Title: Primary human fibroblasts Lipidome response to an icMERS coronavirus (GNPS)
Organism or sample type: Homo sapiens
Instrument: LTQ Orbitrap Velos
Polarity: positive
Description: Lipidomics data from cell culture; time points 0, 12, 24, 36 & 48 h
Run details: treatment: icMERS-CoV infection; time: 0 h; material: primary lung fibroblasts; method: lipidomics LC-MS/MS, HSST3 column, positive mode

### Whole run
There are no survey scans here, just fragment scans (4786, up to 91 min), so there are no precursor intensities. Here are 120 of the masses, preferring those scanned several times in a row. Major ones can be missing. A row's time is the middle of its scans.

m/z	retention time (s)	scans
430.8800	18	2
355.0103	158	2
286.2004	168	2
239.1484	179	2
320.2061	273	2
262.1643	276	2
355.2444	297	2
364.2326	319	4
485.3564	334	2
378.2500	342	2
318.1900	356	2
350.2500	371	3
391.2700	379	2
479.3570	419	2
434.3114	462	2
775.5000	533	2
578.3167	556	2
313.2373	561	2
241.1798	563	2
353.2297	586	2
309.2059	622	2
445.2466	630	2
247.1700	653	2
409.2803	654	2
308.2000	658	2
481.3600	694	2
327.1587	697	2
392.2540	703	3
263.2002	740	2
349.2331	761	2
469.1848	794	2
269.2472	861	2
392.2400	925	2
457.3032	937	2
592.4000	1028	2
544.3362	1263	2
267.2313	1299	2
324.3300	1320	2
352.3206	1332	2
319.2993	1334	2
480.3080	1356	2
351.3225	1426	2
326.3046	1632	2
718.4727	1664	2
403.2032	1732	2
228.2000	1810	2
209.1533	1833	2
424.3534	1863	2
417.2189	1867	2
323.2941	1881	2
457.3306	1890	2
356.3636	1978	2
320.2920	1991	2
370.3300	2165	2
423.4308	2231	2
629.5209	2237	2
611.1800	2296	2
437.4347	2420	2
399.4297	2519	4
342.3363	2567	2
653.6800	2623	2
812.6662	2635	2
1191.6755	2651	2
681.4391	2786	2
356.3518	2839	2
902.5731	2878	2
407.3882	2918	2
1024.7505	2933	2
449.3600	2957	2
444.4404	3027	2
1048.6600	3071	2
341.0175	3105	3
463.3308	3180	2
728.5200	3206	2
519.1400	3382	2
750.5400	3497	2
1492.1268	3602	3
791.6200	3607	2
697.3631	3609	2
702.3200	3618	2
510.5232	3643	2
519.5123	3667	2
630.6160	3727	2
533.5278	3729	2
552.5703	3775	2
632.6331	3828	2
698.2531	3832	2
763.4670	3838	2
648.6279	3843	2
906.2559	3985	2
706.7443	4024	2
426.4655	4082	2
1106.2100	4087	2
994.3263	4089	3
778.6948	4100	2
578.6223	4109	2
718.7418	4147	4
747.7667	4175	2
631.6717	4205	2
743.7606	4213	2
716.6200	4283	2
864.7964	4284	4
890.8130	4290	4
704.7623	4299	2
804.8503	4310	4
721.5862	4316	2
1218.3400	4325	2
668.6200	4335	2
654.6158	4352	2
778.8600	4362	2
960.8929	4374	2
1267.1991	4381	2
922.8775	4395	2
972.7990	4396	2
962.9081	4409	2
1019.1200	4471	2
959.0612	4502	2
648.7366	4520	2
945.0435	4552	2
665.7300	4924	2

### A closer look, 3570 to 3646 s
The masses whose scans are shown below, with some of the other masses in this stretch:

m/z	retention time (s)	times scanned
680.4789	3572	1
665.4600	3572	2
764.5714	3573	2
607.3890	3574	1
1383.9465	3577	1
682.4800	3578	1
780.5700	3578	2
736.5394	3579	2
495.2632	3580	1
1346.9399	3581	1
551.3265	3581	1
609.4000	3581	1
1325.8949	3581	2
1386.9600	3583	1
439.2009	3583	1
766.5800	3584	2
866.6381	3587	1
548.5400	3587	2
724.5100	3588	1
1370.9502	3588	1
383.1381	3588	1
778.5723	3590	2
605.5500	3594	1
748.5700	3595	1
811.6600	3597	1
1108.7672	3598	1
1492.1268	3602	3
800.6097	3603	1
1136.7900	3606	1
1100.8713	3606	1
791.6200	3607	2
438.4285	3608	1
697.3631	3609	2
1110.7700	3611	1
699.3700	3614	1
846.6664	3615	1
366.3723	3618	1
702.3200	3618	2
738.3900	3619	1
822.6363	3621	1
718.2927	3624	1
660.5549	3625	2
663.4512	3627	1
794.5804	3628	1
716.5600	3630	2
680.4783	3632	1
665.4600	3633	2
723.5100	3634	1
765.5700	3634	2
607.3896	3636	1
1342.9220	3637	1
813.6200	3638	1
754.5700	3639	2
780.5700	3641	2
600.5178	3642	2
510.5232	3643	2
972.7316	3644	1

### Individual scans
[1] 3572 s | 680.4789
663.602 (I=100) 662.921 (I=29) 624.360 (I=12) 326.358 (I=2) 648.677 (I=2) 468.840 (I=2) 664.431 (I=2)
Ion formula probably C42H67NO4P+. This ion alone may not settle the call. Some main peaks are unassigned, so the spectrum may be mixed.

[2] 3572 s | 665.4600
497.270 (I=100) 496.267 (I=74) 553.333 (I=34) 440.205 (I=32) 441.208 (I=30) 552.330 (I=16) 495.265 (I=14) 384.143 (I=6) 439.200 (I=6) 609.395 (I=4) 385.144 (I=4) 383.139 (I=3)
Ion formula probably C42H64O4P+. What was isolated is the M+2 isotope of that ion.

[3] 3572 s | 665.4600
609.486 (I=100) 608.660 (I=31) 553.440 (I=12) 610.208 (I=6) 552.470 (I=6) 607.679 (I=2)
Ion formula probably C42H64O4P+. What was isolated is the M+2 isotope of that ion.

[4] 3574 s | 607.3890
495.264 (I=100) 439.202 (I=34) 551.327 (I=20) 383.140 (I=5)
Likely formula C38H55O4P ([M+H]+, ion C38H56O4P+). Confidence 0.88. Class: Organic phosphoric acids and derivatives.
Structure candidates for C38H55O4P [M+H]+, most likely first: CC(C)(C)c1ccc(OP(=O)(Oc2ccc(C(C)(C)C)cc2C(C)(C)C)Oc2ccc(C(C)(C)C)cc2C(C)(C)C)cc1 (in silico) 0.16; (2-tert-butylphenyl) bis(2,4-ditert-butylphenyl) phosphate, CC(C)(C)c1ccc(OP(=O)(Oc2ccccc2C(C)(C)C)Oc2ccc(C(C)(C)C)cc2C(C)(C)C)c(C(C)(C)C)c1 0.04; something else 0.80
Annotated peaks: 551.327 = C34H48O4P+ (loss of C4H8); 495.264 = C30H40O4P+; 439.202 = C26H32O4P+; 383.140 = C22H24O4P+

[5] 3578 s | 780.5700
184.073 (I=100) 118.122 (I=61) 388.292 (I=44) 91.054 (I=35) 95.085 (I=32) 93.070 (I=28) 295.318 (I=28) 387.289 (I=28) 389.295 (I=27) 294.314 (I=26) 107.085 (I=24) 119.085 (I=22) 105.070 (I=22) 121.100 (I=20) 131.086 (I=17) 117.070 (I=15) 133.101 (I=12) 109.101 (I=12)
By mass alone: 133.101 C10H13+, 131.086 C10H11+, 119.085 C9H11+, 118.122 C6H16NO+, 117.070 C9H9+, 109.101 C8H13+, 107.085 C8H11+, 105.070 C8H9+, 95.085 C7H11+, 93.070 C7H9+, 91.054 C7H7+. Formula: undetermined. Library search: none.

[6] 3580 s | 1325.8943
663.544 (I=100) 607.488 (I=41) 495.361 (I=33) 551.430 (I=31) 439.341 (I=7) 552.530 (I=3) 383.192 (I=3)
Ion formula probably C84H127O8P2+. This ion alone may not settle the call. Some main peaks are unassigned, so the spectrum may be mixed.

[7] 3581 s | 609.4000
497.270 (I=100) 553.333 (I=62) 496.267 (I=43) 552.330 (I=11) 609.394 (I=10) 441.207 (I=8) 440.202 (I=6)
Ranked ion formulas (unconfirmed): C34H57O9+ 0.18. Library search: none.

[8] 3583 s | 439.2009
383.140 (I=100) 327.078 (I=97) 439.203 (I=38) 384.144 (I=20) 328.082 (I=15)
Likely formula C26H31O4P ([M+H]+, ion C26H32O4P+). Confidence 0.78.
Annotated peaks: 439.203 = C26H32O4P+ precursor; 383.140 = C22H24O4P+ (loss of C4H8); 327.078 = C18H16O4P+

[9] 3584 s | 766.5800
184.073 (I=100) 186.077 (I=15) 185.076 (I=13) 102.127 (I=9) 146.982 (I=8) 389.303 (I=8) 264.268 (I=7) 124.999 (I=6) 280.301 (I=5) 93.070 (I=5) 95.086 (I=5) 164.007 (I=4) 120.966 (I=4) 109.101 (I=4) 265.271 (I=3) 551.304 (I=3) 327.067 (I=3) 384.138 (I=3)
Ion formula probably C44H81NO7P+. Confidence 0.51.
Annotated peaks: 389.303 = C25H41O3+; 280.301 = C19H38N+; 264.268 = C18H34N+; 184.073 = C5H15NO4P+; 124.999 = C2H6O4P+; 102.127 = C6H16N+; 95.086 = C7H11+; 93.070 = C7H9+

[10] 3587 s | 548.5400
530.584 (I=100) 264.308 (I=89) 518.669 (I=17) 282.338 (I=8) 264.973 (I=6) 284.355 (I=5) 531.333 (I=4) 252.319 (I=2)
The ion is C36H70NO2+. This scan alone may not settle the call. Some main peaks are unassigned, so the spectrum may be mixed.

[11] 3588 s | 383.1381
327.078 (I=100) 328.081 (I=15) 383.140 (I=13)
Tentatively (2-tert-butylphenyl) diphenyl phosphate, CC(C)(C)c1ccccc1OP(=O)(Oc1ccccc1)Oc1ccccc1 or a related isomer (C22H23O4P, [M+H]+). Confidence 0.51.
Structure candidates for C22H23O4P [M+H]+, most likely first: (2-tert-butylphenyl) diphenyl phosphate, CC(C)(C)c1ccccc1OP(=O)(Oc1ccccc1)Oc1ccccc1 0.21; (4-tert-butylphenyl) diphenyl phosphate, CC(C)(C)c1ccc(OP(=O)(Oc2ccccc2)Oc2ccccc2)cc1 0.21; something else 0.58
Annotated peaks: 383.140 = C22H24O4P+ precursor; 327.078 = C18H16O4P+ (loss of C4H8)

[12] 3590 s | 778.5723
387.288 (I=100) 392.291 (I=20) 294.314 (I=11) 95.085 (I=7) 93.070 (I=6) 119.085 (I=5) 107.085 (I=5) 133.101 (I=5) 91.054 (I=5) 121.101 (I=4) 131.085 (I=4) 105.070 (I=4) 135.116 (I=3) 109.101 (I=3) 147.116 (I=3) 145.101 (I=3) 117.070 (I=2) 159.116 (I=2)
The ion is C45H81NO7P+. Confidence 1.00. Class: Glycerophospholipids.
Annotated peaks: 387.288 = C25H39O3+; 294.314 = C20H40N+; 133.101 = C10H13+; 131.085 = C10H11+; 121.101 = C9H13+; 119.085 = C9H11+; 107.085 = C8H11+; 105.070 = C8H9+; 95.085 = C7H11+; 93.070 = C7H9+; 91.054 = C7H7+

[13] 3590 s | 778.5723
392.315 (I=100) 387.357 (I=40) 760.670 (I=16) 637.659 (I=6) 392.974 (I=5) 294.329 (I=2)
The ion is C45H81NO7P+. Confidence 0.98. Class: Glycerophospholipids. This scan alone may not settle the call.
Annotated peaks: 392.315 = C24H42NO3+

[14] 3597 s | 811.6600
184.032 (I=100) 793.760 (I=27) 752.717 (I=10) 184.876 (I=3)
Ion formula probably C47H92N2O6P+. This scan alone may not settle the call.

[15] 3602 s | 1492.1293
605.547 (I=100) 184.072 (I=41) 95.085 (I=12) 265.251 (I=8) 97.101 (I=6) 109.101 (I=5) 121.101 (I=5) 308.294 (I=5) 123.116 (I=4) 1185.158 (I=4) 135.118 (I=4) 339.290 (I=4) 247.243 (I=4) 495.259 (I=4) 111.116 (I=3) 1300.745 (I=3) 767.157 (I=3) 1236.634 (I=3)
By mass alone: 121.101 C9H13+, 109.101 C8H13+, 97.101 C7H13+, 95.085 C7H11+. Formula: undetermined. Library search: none.

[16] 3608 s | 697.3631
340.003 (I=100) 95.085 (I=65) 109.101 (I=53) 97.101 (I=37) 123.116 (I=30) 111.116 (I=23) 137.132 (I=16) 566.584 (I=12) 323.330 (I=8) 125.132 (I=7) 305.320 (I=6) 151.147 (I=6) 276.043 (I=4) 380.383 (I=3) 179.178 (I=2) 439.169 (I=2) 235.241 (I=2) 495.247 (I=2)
By mass alone: 125.132 C9H17+, 123.116 C9H15+, 111.116 C8H15+, 109.101 C8H13+, 97.101 C7H13+, 95.085 C7H11+. Formula: undetermined. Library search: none.

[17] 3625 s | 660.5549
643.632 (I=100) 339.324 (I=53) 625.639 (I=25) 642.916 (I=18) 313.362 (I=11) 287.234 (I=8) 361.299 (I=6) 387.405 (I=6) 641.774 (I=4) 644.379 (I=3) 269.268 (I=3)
The ion is C41H74NO5+. This scan alone may not settle the call. Some main peaks are unassigned, so the spectrum may be mixed.

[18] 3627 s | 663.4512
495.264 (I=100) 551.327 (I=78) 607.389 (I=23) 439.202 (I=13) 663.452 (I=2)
[M+H]+ of C42H63O4P; probably Tris(2,4-di-tert-butylphenyl)phosphate, CC(C)(C)c1ccc(OP(=O)(Oc2ccc(C(C)(C)C)cc2C(C)(C)C)Oc2ccc(C(C)(C)C)cc2C(C)(C)C)c(C(C)(C)C)c1 or a near isomer. Confidence 0.75. Class: Organic phosphoric acids and derivatives.
Structure candidates for C42H63O4P [M+H]+, most likely first: Tris(2,4-di-tert-butylphenyl)phosphate, CC(C)(C)c1ccc(OP(=O)(Oc2ccc(C(C)(C)C)cc2C(C)(C)C)Oc2ccc(C(C)(C)C)cc2C(C)(C)C)c(C(C)(C)C)c1 0.40; tris(3,5-ditert-butylphenyl) phosphate, CC(C)(C)c1cc(OP(=O)(Oc2cc(C(C)(C)C)cc(C(C)(C)C)c2)Oc2cc(C(C)(C)C)cc(C(C)(C)C)c2)cc(C(C)(C)C)c1 0.04; something else 0.56
Annotated peaks: 663.452 = C42H64O4P+ precursor; 607.389 = C38H56O4P+ (loss of C4H8); 551.327 = C34H48O4P+; 495.264 = C30H40O4P+; 439.202 = C26H32O4P+

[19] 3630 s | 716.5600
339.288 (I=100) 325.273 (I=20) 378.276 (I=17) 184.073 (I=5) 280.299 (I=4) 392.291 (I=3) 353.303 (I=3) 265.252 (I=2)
Likely formula C40H78NO7P ([M+H]+, ion C40H79NO7P+). Confidence 0.97. Class: Glycerophospholipids.
Annotated peaks: 339.288 = C21H39O3+; 325.273 = C20H37O3+; 184.073 = C5H15NO4P+

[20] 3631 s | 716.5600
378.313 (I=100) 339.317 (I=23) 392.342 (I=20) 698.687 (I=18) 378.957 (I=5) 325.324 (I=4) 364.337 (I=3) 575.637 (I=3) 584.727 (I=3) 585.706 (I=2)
Likely formula C40H78NO7P ([M+H]+, ion C40H79NO7P+). Confidence 0.92. Class: Glycerophospholipids. This scan alone may not settle the call.

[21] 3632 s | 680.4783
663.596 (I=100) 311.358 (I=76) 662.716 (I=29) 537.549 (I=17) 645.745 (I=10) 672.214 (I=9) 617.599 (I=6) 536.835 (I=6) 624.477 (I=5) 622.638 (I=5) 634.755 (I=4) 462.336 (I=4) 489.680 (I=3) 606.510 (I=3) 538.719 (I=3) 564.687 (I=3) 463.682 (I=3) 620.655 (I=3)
Ion formula probably C42H67NO4P+. This ion alone may not settle the call. Some main peaks are unassigned, so the spectrum may be mixed.

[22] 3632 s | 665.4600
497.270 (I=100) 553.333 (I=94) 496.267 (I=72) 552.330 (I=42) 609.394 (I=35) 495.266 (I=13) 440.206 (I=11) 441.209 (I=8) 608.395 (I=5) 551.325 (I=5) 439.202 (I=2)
Ion formula probably C42H64O4P+. What was isolated is the M+2 isotope of that ion.

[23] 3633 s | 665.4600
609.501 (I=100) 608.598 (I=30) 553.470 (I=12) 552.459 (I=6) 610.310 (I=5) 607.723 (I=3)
Ion formula probably C42H64O4P+. What was isolated is the M+2 isotope of that ion.

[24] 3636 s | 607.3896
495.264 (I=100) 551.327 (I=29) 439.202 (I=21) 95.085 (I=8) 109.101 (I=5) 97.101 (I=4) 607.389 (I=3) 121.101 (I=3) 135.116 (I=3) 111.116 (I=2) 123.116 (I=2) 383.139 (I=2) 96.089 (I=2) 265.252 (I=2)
Likely formula C38H55O4P ([M+H]+, ion C38H56O4P+). Confidence 0.81.
Structure candidates for C38H55O4P [M+H]+, most likely first: CC(C)(C)c1ccc(OP(=O)(Oc2ccc(C(C)(C)C)cc2C(C)(C)C)Oc2ccc(C(C)(C)C)cc2C(C)(C)C)cc1 (in silico) 0.15; (2-tert-butylphenyl) bis(2,4-ditert-butylphenyl) phosphate, CC(C)(C)c1ccc(OP(=O)(Oc2ccccc2C(C)(C)C)Oc2ccc(C(C)(C)C)cc2C(C)(C)C)c(C(C)(C)C)c1 0.06; something else 0.79
Annotated peaks: 607.389 = C38H56O4P+ precursor; 551.327 = C34H48O4P+ (loss of C4H8); 495.264 = C30H40O4P+; 439.202 = C26H32O4P+; 109.101 = C8H13+; 97.101 = C7H13+; 95.085 = C7H11+

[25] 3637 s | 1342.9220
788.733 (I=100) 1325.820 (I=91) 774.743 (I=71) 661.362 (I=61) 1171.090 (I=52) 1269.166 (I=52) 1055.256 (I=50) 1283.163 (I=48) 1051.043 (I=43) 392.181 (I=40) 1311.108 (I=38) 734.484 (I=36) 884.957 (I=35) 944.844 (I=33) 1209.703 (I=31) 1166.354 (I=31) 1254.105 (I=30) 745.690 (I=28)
Ion formula probably C84H130NO8P2+. This ion alone may not settle the call. Some main peaks are unassigned, so the spectrum may be mixed.

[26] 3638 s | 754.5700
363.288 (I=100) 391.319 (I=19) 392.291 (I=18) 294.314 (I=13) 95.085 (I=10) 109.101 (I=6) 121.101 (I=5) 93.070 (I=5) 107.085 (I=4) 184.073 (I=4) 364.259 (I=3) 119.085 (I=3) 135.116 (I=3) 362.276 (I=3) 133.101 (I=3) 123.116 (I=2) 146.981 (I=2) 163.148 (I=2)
The ion is C43H81NO7P+. Confidence 1.00. Class: Glycerophospholipids.
Annotated peaks: 391.319 = C25H43O3+; 363.288 = C23H39O3+; 294.314 = C20H40N+; 184.073 = C5H15NO4P+; 121.101 = C9H13+; 109.101 = C8H13+; 107.085 = C8H11+; 95.085 = C7H11+; 93.070 = C7H9+

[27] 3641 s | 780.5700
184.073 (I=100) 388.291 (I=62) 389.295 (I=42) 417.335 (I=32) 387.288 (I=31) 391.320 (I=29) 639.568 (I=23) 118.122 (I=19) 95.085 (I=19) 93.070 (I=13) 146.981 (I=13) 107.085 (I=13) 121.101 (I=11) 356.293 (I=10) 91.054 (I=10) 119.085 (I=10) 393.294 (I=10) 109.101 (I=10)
By mass alone: 119.085 C9H11+, 118.122 C6H16NO+, 109.101 C8H13+, 107.085 C8H11+, 95.085 C7H11+, 93.070 C7H9+, 91.054 C7H7+. Formula: undetermined. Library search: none.

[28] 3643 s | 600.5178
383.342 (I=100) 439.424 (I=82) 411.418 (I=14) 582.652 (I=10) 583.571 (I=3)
The ion is C35H70NO6+. This scan alone may not settle the call.

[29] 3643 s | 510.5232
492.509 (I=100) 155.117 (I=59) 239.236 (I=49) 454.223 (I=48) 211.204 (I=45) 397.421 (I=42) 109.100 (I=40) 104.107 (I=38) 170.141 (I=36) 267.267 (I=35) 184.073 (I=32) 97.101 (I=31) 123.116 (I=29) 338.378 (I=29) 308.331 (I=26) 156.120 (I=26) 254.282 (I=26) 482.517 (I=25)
By mass alone: 104.107 C5H14NO+, 97.101 C7H13+. Formula: undetermined. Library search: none.

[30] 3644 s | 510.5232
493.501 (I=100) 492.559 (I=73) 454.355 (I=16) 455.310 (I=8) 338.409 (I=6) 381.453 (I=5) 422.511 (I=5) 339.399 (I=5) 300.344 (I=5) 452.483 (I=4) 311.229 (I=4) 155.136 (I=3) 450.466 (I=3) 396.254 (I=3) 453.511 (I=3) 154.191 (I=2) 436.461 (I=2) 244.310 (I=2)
Ion formula probably C33H68NO2+.

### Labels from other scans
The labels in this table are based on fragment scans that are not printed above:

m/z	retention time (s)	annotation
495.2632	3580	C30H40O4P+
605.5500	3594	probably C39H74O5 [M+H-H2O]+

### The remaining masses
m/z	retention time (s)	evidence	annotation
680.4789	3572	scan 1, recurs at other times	tentatively C42H67NO4P+ (the spectrum may be mixed) (perhaps background, or a peak's tail)
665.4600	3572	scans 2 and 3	perhaps an isotope peak of C42H64O4P+
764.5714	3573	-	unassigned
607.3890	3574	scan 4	probably C38H55O4P [M+H]+
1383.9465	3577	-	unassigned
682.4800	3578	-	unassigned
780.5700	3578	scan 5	unassigned
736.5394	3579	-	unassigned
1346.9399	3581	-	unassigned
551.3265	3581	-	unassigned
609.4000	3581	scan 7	unassigned
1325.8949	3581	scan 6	tentatively C84H127O8P2+ (the spectrum may be mixed)
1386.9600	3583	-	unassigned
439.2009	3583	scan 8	probably C26H31O4P [M+H]+
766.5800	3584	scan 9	tentatively C44H81NO7P+
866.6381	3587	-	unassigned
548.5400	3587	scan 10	probably C36H70NO2+ (the spectrum may be mixed)
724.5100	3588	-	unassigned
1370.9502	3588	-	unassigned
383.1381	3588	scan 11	tentatively (2-tert-butylphenyl) diphenyl phosphate or an isomer, C22H23O4P [M+H]+, usually a lab contaminant
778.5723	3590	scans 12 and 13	C45H81NO7P+
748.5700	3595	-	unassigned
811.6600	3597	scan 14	tentatively C47H92N2O6P+
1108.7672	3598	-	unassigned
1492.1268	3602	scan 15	unassigned
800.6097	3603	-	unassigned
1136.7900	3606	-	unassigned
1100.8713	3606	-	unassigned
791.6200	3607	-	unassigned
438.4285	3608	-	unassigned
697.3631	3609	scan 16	unassigned
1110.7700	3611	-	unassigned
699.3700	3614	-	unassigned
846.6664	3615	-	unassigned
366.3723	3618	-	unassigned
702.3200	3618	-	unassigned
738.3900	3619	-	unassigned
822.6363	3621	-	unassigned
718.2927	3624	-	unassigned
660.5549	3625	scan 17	probably C41H74NO5+ (the spectrum may be mixed)
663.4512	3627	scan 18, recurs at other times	likely Tris(2,4-di-tert-butylphenyl)phosphate or an isomer, C42H63O4P [M+H]+, usually a lab contaminant (perhaps background, or a peak's tail)
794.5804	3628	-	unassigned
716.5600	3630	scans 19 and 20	probably C40H78NO7P [M+H]+
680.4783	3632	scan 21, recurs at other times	tentatively C42H67NO4P+ (the spectrum may be mixed) (perhaps background, or a peak's tail)
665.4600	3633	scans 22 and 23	perhaps an isotope peak of C42H64O4P+
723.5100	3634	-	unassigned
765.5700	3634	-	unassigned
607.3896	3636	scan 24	probably C38H55O4P [M+H]+
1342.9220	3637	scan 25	tentatively C84H130NO8P2+ (the spectrum may be mixed)
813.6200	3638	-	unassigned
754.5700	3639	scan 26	C43H81NO7P+
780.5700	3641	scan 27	unassigned
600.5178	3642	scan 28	probably C35H70NO6+
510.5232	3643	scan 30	tentatively C33H68NO2+
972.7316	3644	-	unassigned